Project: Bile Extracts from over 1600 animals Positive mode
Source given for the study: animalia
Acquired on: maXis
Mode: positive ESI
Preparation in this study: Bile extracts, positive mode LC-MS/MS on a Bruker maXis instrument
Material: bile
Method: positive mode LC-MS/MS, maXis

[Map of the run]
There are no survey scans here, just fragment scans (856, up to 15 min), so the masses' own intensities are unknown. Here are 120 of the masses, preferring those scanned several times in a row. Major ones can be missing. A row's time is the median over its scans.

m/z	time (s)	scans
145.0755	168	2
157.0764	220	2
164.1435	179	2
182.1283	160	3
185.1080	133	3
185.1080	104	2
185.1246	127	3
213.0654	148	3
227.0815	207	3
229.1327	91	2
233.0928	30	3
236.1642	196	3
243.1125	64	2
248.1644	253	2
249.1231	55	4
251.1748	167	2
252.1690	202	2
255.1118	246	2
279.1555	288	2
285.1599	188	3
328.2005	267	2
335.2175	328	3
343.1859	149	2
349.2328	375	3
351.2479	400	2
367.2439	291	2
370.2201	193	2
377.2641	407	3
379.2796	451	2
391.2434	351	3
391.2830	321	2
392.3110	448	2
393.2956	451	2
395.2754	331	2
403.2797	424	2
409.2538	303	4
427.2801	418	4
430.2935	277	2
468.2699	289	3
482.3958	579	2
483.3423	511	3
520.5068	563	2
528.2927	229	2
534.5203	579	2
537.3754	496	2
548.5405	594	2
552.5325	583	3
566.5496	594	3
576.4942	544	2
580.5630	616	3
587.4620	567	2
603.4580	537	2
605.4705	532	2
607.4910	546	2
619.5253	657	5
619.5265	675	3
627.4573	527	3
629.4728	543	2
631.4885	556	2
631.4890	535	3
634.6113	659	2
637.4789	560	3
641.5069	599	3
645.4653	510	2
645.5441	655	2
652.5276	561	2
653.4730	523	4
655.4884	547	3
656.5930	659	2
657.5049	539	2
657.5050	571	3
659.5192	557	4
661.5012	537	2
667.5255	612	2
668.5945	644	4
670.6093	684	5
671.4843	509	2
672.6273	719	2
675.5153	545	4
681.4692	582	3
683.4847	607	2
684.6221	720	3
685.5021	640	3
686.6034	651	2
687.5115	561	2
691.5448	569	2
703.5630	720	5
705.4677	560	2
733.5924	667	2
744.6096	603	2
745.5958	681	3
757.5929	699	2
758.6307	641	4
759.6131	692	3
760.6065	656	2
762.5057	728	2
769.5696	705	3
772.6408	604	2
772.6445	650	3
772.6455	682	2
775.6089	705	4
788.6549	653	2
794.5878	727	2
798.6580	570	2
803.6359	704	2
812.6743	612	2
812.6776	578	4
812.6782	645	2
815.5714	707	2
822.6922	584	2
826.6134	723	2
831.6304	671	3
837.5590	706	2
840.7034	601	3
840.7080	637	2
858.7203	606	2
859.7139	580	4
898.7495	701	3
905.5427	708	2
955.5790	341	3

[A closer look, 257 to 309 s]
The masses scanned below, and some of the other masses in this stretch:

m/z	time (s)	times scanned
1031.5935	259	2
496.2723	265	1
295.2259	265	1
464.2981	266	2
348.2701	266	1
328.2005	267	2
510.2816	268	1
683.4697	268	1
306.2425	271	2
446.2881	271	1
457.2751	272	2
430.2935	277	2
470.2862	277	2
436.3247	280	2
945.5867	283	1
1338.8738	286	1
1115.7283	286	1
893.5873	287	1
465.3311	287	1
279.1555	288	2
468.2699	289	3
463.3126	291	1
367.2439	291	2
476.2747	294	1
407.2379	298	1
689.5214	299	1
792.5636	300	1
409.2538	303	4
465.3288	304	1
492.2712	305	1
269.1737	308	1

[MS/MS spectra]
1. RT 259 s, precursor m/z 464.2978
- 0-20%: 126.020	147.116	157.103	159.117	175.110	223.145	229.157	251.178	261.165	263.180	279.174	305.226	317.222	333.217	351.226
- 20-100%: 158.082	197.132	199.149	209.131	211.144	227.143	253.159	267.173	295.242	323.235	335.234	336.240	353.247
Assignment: Likely formula C26H41NO6 ([M+H]+, ion C26H42NO6+). Confidence 0.85. Likely class: Steroids and steroid derivatives.
Chance of each structure for C26H41NO6 [M+H]+:
7-oxo-glycodeoxycholate, CC(CCC(=O)NCC(=O)O)C1CCC2C3C(=O)CC4CC(O)CCC4(C)C3CC(O)C12C: 49%
none of these: 51%
Peak formulas, by exact mass:
m/z 126.020 C5H4NO3+
m/z 147.116 C11H15+
m/z 158.082 C7H12NO3+
m/z 159.117 C12H15+
m/z 175.110 C12H15O+
m/z 197.132 C15H17+
m/z 199.149 C15H19+
m/z 209.131 C16H17+
m/z 223.145 C17H19+
m/z 227.143 C16H19O+
m/z 229.157 C16H21O+
m/z 251.178 C19H23+
m/z 253.159 C18H21O+
m/z 295.242 C22H31+
m/z 305.226 C23H29+
m/z 323.235 C23H31O+
m/z 333.217 C24H29O+
m/z 335.234 C24H31O+
m/z 336.240 C16H34NO6+
m/z 353.247 C24H33O2+

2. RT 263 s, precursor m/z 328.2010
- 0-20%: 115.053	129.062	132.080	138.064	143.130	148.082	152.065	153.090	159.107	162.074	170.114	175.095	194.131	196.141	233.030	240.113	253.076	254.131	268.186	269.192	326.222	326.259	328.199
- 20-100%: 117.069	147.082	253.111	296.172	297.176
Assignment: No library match. Tentative formulas, best first: C19H26N3O2+ 0.47. Losses from the precursor: CH4O to 296.172.

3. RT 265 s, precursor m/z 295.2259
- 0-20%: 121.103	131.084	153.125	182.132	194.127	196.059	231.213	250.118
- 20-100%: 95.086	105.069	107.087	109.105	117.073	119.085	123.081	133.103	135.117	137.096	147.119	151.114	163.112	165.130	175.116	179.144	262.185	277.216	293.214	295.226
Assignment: Best ion formula, uncertain: C18H31O3+.

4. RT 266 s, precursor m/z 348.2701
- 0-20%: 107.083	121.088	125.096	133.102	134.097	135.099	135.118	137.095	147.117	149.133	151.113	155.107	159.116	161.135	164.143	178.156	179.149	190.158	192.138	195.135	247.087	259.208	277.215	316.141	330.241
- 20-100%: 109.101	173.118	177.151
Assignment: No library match. Formula: undetermined. Fragments with one fitting formula: 149.133 C11H17+, 134.097 C9H12N+.

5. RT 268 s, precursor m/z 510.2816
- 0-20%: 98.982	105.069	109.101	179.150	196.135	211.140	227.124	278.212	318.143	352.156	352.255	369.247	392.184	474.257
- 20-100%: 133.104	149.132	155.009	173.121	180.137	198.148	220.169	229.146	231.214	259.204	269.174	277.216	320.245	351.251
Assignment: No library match. Formula: undetermined. Losses from the precursor: 2 H2O to 474.257.

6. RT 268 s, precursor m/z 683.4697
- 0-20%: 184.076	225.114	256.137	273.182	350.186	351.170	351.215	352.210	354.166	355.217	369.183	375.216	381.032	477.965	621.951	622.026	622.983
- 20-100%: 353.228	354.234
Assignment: Best ion formula, uncertain: C36H68NaO10+. Confidence 0.52.

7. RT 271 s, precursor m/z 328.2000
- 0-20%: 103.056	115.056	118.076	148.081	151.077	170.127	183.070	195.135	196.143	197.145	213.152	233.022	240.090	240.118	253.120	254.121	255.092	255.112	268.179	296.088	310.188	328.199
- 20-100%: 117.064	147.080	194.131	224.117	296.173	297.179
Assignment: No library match. Formula: undetermined. Losses from the precursor: CH4O to 296.173. Fragments with one fitting formula: 117.064 C4H9N2O2+.

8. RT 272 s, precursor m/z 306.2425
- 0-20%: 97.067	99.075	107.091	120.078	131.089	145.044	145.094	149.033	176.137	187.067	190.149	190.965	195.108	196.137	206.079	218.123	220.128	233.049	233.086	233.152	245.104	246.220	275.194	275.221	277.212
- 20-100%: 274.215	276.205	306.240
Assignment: Best ion formula, uncertain: C19H32NO2+. Confidence 0.57.
Peak formulas, by exact mass:
m/z 233.152 C15H21O2+
m/z 246.220 C17H28N+
m/z 274.215 C18H28NO+
m/z 306.240 C19H32NO2+ precursor

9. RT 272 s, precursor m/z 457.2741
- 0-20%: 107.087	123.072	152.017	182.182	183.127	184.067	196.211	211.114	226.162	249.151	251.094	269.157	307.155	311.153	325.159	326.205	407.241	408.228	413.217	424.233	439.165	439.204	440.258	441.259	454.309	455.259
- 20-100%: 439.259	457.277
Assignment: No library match. Formula: undetermined. Losses from the precursor: H2O to 439.259. Fragments with one fitting formula: 107.087 C8H11+.

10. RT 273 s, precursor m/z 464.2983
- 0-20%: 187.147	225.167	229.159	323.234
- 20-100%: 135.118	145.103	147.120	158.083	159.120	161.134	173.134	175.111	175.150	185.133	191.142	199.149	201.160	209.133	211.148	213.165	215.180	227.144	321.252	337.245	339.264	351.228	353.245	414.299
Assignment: Likely formula C26H41NO6 ([M+H]+, ion C26H42NO6+). Confidence 0.86. Likely class: Steroids and steroid derivatives. This scan alone may not settle the call.
Chance of each structure for C26H41NO6 [M+H]+:
7-oxo-glycodeoxycholate, CC(CCC(=O)NCC(=O)O)C1CCC2C3C(=O)CC4CC(O)CCC4(C)C3CC(O)C12C: 44%
none of these: 56%
Peak formulas, by exact mass:
m/z 135.118 C10H15+
m/z 161.134 C12H17+
m/z 173.134 C13H17+
m/z 175.111 C12H15O+
m/z 185.133 C14H17+
m/z 187.147 C14H19+
m/z 191.142 C13H19O+
m/z 199.149 C15H19+
m/z 209.133 C16H17+
m/z 211.148 C16H19+
m/z 213.165 C16H21+
m/z 215.180 C16H23+
m/z 227.144 C16H19O+
m/z 229.159 C16H21O+
m/z 323.234 C23H31O+
m/z 339.264 C24H35O+
m/z 351.228 C24H31O2+
m/z 353.245 C24H33O2+

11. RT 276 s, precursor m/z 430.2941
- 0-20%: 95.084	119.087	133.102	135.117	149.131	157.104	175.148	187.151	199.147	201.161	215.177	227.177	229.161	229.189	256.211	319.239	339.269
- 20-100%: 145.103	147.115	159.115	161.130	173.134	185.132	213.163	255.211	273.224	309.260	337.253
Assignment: Best ion formula, uncertain: C26H40NO4+. Confidence 0.80.
Peak formulas, by exact mass:
m/z 95.084 C7H11+
m/z 119.087 C9H11+
m/z 133.102 C10H13+
m/z 135.117 C10H15+
m/z 147.115 C11H15+
m/z 149.131 C11H17+
m/z 159.115 C12H15+
m/z 173.134 C13H17+
m/z 175.148 C13H19+
m/z 185.132 C14H17+
m/z 199.147 C15H19+
m/z 201.161 C15H21+
m/z 213.163 C16H21+
m/z 215.177 C16H23+
m/z 227.177 C17H23+
m/z 229.161 C16H21O+
m/z 255.211 C19H27+
m/z 309.260 C23H33+
m/z 319.239 C24H31+
m/z 337.253 C24H33O+
m/z 339.269 C24H35O+

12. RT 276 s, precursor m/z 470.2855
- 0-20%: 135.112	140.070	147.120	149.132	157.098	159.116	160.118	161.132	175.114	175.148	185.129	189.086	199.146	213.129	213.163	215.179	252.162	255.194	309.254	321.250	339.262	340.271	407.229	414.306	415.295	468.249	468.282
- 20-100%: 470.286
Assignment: Composition C26H41NNaO5+; not identified further. Another ion of the same compound would help confirm this. Confidence 0.92.
Peak formulas, by exact mass:
m/z 159.116 C12H15+
m/z 161.132 C12H17+
m/z 175.148 C13H19+
m/z 189.086 C10H14NaO2+
m/z 213.129 C15H17O+
m/z 339.262 C22H36NaO+

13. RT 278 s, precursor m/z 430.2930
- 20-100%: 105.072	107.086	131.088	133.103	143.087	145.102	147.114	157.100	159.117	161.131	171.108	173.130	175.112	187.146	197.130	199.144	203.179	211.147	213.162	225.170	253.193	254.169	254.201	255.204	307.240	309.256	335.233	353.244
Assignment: Best ion formula, uncertain: C26H40NO4+. Confidence 0.80.
Peak formulas, by exact mass:
m/z 107.086 C8H11+
m/z 133.103 C10H13+
m/z 143.087 C11H11+
m/z 145.102 C11H13+
m/z 157.100 C12H13+
m/z 159.117 C12H15+
m/z 161.131 C12H17+
m/z 173.130 C13H17+
m/z 175.112 C12H15O+
m/z 187.146 C14H19+
m/z 203.179 C15H23+
m/z 211.147 C16H19+
m/z 213.162 C16H21+
m/z 253.193 C19H25+
m/z 307.240 C23H31+
m/z 309.256 C23H33+
m/z 335.233 C24H31O+
m/z 353.244 C24H33O2+

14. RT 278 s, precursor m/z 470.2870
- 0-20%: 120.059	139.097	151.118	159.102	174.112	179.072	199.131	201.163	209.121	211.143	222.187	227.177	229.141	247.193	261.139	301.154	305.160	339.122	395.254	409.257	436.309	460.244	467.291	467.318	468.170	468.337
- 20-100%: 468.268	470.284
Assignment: Best ion formula, uncertain: C26H41NNaO5+. Another ion of the same compound would help confirm this.

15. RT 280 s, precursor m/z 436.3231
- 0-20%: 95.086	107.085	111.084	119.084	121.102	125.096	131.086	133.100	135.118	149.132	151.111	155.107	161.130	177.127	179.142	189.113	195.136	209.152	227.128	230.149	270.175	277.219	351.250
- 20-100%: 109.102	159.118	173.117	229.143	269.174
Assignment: Likely formula C22H42O7 ([M+NH4]+, ion C22H46NO7+). Confidence 0.74.
Peak formulas, by exact mass:
m/z 95.086 C7H11+
m/z 107.085 C8H11+
m/z 109.102 C8H13+
m/z 119.084 C9H11+
m/z 121.102 C9H13+
m/z 125.096 C8H13O+
m/z 131.086 C10H11+
m/z 133.100 C10H13+
m/z 135.118 C10H15+
m/z 149.132 C11H17+
m/z 151.111 C10H15O+
m/z 155.107 C9H15O2+
m/z 159.118 C12H15+
m/z 173.117 C9H17O3+
m/z 177.127 C12H17O+
m/z 179.142 C12H19O+
m/z 189.113 C9H17O4+
m/z 195.136 C12H19O2+
m/z 209.152 C13H21O2+
m/z 227.128 C12H19O4+
m/z 229.143 C12H21O4+
m/z 351.250 C21H35O4+

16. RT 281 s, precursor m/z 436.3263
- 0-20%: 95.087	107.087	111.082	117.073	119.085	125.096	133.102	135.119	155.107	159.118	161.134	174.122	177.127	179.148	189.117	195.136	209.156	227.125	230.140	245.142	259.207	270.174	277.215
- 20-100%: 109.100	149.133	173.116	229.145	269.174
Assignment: Likely formula C22H42O7 ([M+NH4]+, ion C22H46NO7+). Confidence 0.73.
Peak formulas, by exact mass:
m/z 95.087 C7H11+
m/z 107.087 C8H11+
m/z 109.100 C8H13+
m/z 111.082 C7H11O+
m/z 119.085 C9H11+
m/z 125.096 C8H13O+
m/z 133.102 C10H13+
m/z 149.133 C11H17+
m/z 155.107 C9H15O2+
m/z 159.118 C12H15+
m/z 173.116 C9H17O3+
m/z 177.127 C12H17O+
m/z 195.136 C12H19O2+
m/z 227.125 C12H19O4+
m/z 229.145 C12H21O4+
m/z 230.140 C11H20NO4+

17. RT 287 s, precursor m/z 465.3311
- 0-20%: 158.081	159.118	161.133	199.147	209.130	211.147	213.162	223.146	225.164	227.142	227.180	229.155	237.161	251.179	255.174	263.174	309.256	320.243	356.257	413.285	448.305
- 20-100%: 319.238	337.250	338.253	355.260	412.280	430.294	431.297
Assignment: [M+NH4]+ of C26H41NO5; best candidate, uncertain: 7-oxo-glycolithocholate, CC(CCC(=O)NCC(=O)O)C1CCC2C3C(=O)CC4CC(O)CCC4(C)C3CCC12C. Confidence 0.54. Likely class: Steroids and steroid derivatives.
Chance of each structure for C26H41NO5 [M+NH4]+:
7-oxo-glycolithocholate, CC(CCC(=O)NCC(=O)O)C1CCC2C3C(=O)CC4CC(O)CCC4(C)C3CCC12C: 54%
none of these: 46%
Peak formulas, by exact mass:
m/z 158.081 C7H12NO3+
m/z 159.118 C12H15+
m/z 161.133 C12H17+
m/z 199.147 C15H19+
m/z 211.147 C16H19+
m/z 213.162 C16H21+
m/z 225.164 C17H21+
m/z 227.142 C16H19O+
m/z 227.180 C17H23+
m/z 229.155 C11H21N2O3+
m/z 251.179 C19H23+
m/z 255.174 C18H23O+
m/z 263.174 C15H23N2O2+
m/z 356.257 C23H34NO2+
m/z 412.280 C26H38NO3+
m/z 430.294 C26H40NO4+
m/z 448.305 C26H42NO5+

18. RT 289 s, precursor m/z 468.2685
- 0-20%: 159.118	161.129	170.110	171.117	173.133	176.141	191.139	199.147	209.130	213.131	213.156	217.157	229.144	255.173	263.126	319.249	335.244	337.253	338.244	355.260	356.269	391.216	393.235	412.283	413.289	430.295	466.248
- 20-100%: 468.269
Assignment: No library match. Formula: undetermined. Losses from the precursor: C2H5NO2 to 393.235.

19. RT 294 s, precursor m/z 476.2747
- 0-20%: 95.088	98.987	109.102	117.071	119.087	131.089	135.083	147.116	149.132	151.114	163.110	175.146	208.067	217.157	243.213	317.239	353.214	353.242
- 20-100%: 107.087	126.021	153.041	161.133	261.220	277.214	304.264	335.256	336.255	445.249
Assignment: [M+H]+ of LPE 18:3, C23H42NO7P (rule-based lipid annotation). Double-bond position and branching are not determined.
Peak formulas, by exact mass:
m/z 107.087 C8H11+
m/z 109.102 C8H13+
m/z 117.071 C9H9+
m/z 119.087 C9H11+
m/z 147.116 C11H15+
m/z 149.132 C11H17+
m/z 161.133 C12H17+
m/z 163.110 C11H15O+
m/z 175.146 C13H19+
m/z 217.157 C15H21O+
m/z 243.213 C18H27+
m/z 261.220 C18H29O+
m/z 277.214 C18H29O2+
m/z 304.264 C20H34NO+
m/z 335.256 C21H35O3+
m/z 336.255 C20H34NO3+
m/z 353.242 C17H38O5P+

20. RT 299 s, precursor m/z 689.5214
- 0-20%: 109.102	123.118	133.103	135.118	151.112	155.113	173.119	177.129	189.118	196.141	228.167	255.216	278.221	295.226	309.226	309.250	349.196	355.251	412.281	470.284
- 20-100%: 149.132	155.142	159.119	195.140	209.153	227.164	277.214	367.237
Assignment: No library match. Formula: undetermined. Fragments with one fitting formula: 135.118 C10H15+, 123.118 C9H15+, 109.102 C8H13+.

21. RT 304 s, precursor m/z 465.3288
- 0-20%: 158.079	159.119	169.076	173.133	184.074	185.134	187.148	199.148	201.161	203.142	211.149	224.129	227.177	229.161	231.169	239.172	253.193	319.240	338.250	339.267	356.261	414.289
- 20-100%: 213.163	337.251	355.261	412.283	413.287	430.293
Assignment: Likely formula C26H41NO5 ([M+NH4]+, ion C26H45N2O5+). Confidence 0.93. Likely class: Steroids and steroid derivatives.
Chance of each structure for C26H41NO5 [M+NH4]+:
CC(CCC(=O)NCC(=O)O)C1CCC2C3CCC4CC(=O)CCC4(C)C3CC(O)C12C (in silico): 12%
none of these: 88%
Peak formulas, by exact mass:
m/z 158.079 C7H12NO3+
m/z 169.076 C11H9N2+
m/z 173.133 C13H17+
m/z 185.134 C14H17+
m/z 187.148 C14H19+
m/z 199.148 C15H19+
m/z 201.161 C10H21N2O2+
m/z 203.142 C14H19O+
m/z 211.149 C16H19+
m/z 213.163 C16H21+
m/z 224.129 C12H18NO3+
m/z 231.169 C11H23N2O3+
m/z 239.172 C13H23N2O2+
m/z 338.250 C23H32NO+
m/z 356.261 C23H34NO2+
m/z 412.283 C26H38NO3+
m/z 430.293 C26H40NO4+

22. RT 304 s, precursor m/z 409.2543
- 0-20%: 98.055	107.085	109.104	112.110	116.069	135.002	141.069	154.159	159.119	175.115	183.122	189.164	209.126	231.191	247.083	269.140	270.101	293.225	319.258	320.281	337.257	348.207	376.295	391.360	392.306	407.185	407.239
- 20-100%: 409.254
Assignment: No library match. Formula: undetermined. Fragments with one fitting formula: 154.159 C10H20N+, 116.069 C5H10NO2+.

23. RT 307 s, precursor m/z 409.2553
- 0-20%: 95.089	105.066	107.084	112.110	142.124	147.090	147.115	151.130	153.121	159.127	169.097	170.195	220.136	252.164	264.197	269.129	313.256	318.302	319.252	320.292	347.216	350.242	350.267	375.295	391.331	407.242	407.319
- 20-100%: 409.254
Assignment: Composition C21H38NaO6+; not identified further. Another ion of the same compound would help confirm this.

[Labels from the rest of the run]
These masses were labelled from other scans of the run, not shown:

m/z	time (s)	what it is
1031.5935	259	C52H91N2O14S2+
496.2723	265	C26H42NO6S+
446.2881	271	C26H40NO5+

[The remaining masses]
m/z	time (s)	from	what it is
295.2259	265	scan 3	tentatively C18H31O3+
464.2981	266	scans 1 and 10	probably C26H41NO6 [M+H]+
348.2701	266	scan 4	not assigned
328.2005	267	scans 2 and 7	not assigned
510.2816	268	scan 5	not assigned
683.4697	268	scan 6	tentatively C36H68NaO10+
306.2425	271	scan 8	tentatively C19H32NO2+
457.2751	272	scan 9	not assigned
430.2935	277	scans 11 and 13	tentatively C26H40NO4+
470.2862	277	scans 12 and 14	probably C26H41NNaO5+
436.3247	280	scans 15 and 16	probably C22H42O7 [M+NH4]+
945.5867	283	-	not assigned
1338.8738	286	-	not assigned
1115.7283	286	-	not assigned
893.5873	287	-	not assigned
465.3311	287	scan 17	tentatively 7-oxo-glycolithocholate, C26H41NO5 [M+NH4]+
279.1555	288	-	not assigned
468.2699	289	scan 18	not assigned
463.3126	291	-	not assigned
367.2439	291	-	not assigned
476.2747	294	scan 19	LPE 18:3, C23H42NO7P [M+H]+
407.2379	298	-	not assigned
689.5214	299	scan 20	not assigned
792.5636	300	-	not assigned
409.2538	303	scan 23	probably C21H38NaO6+
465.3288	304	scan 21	probably C26H41NO5 [M+NH4]+
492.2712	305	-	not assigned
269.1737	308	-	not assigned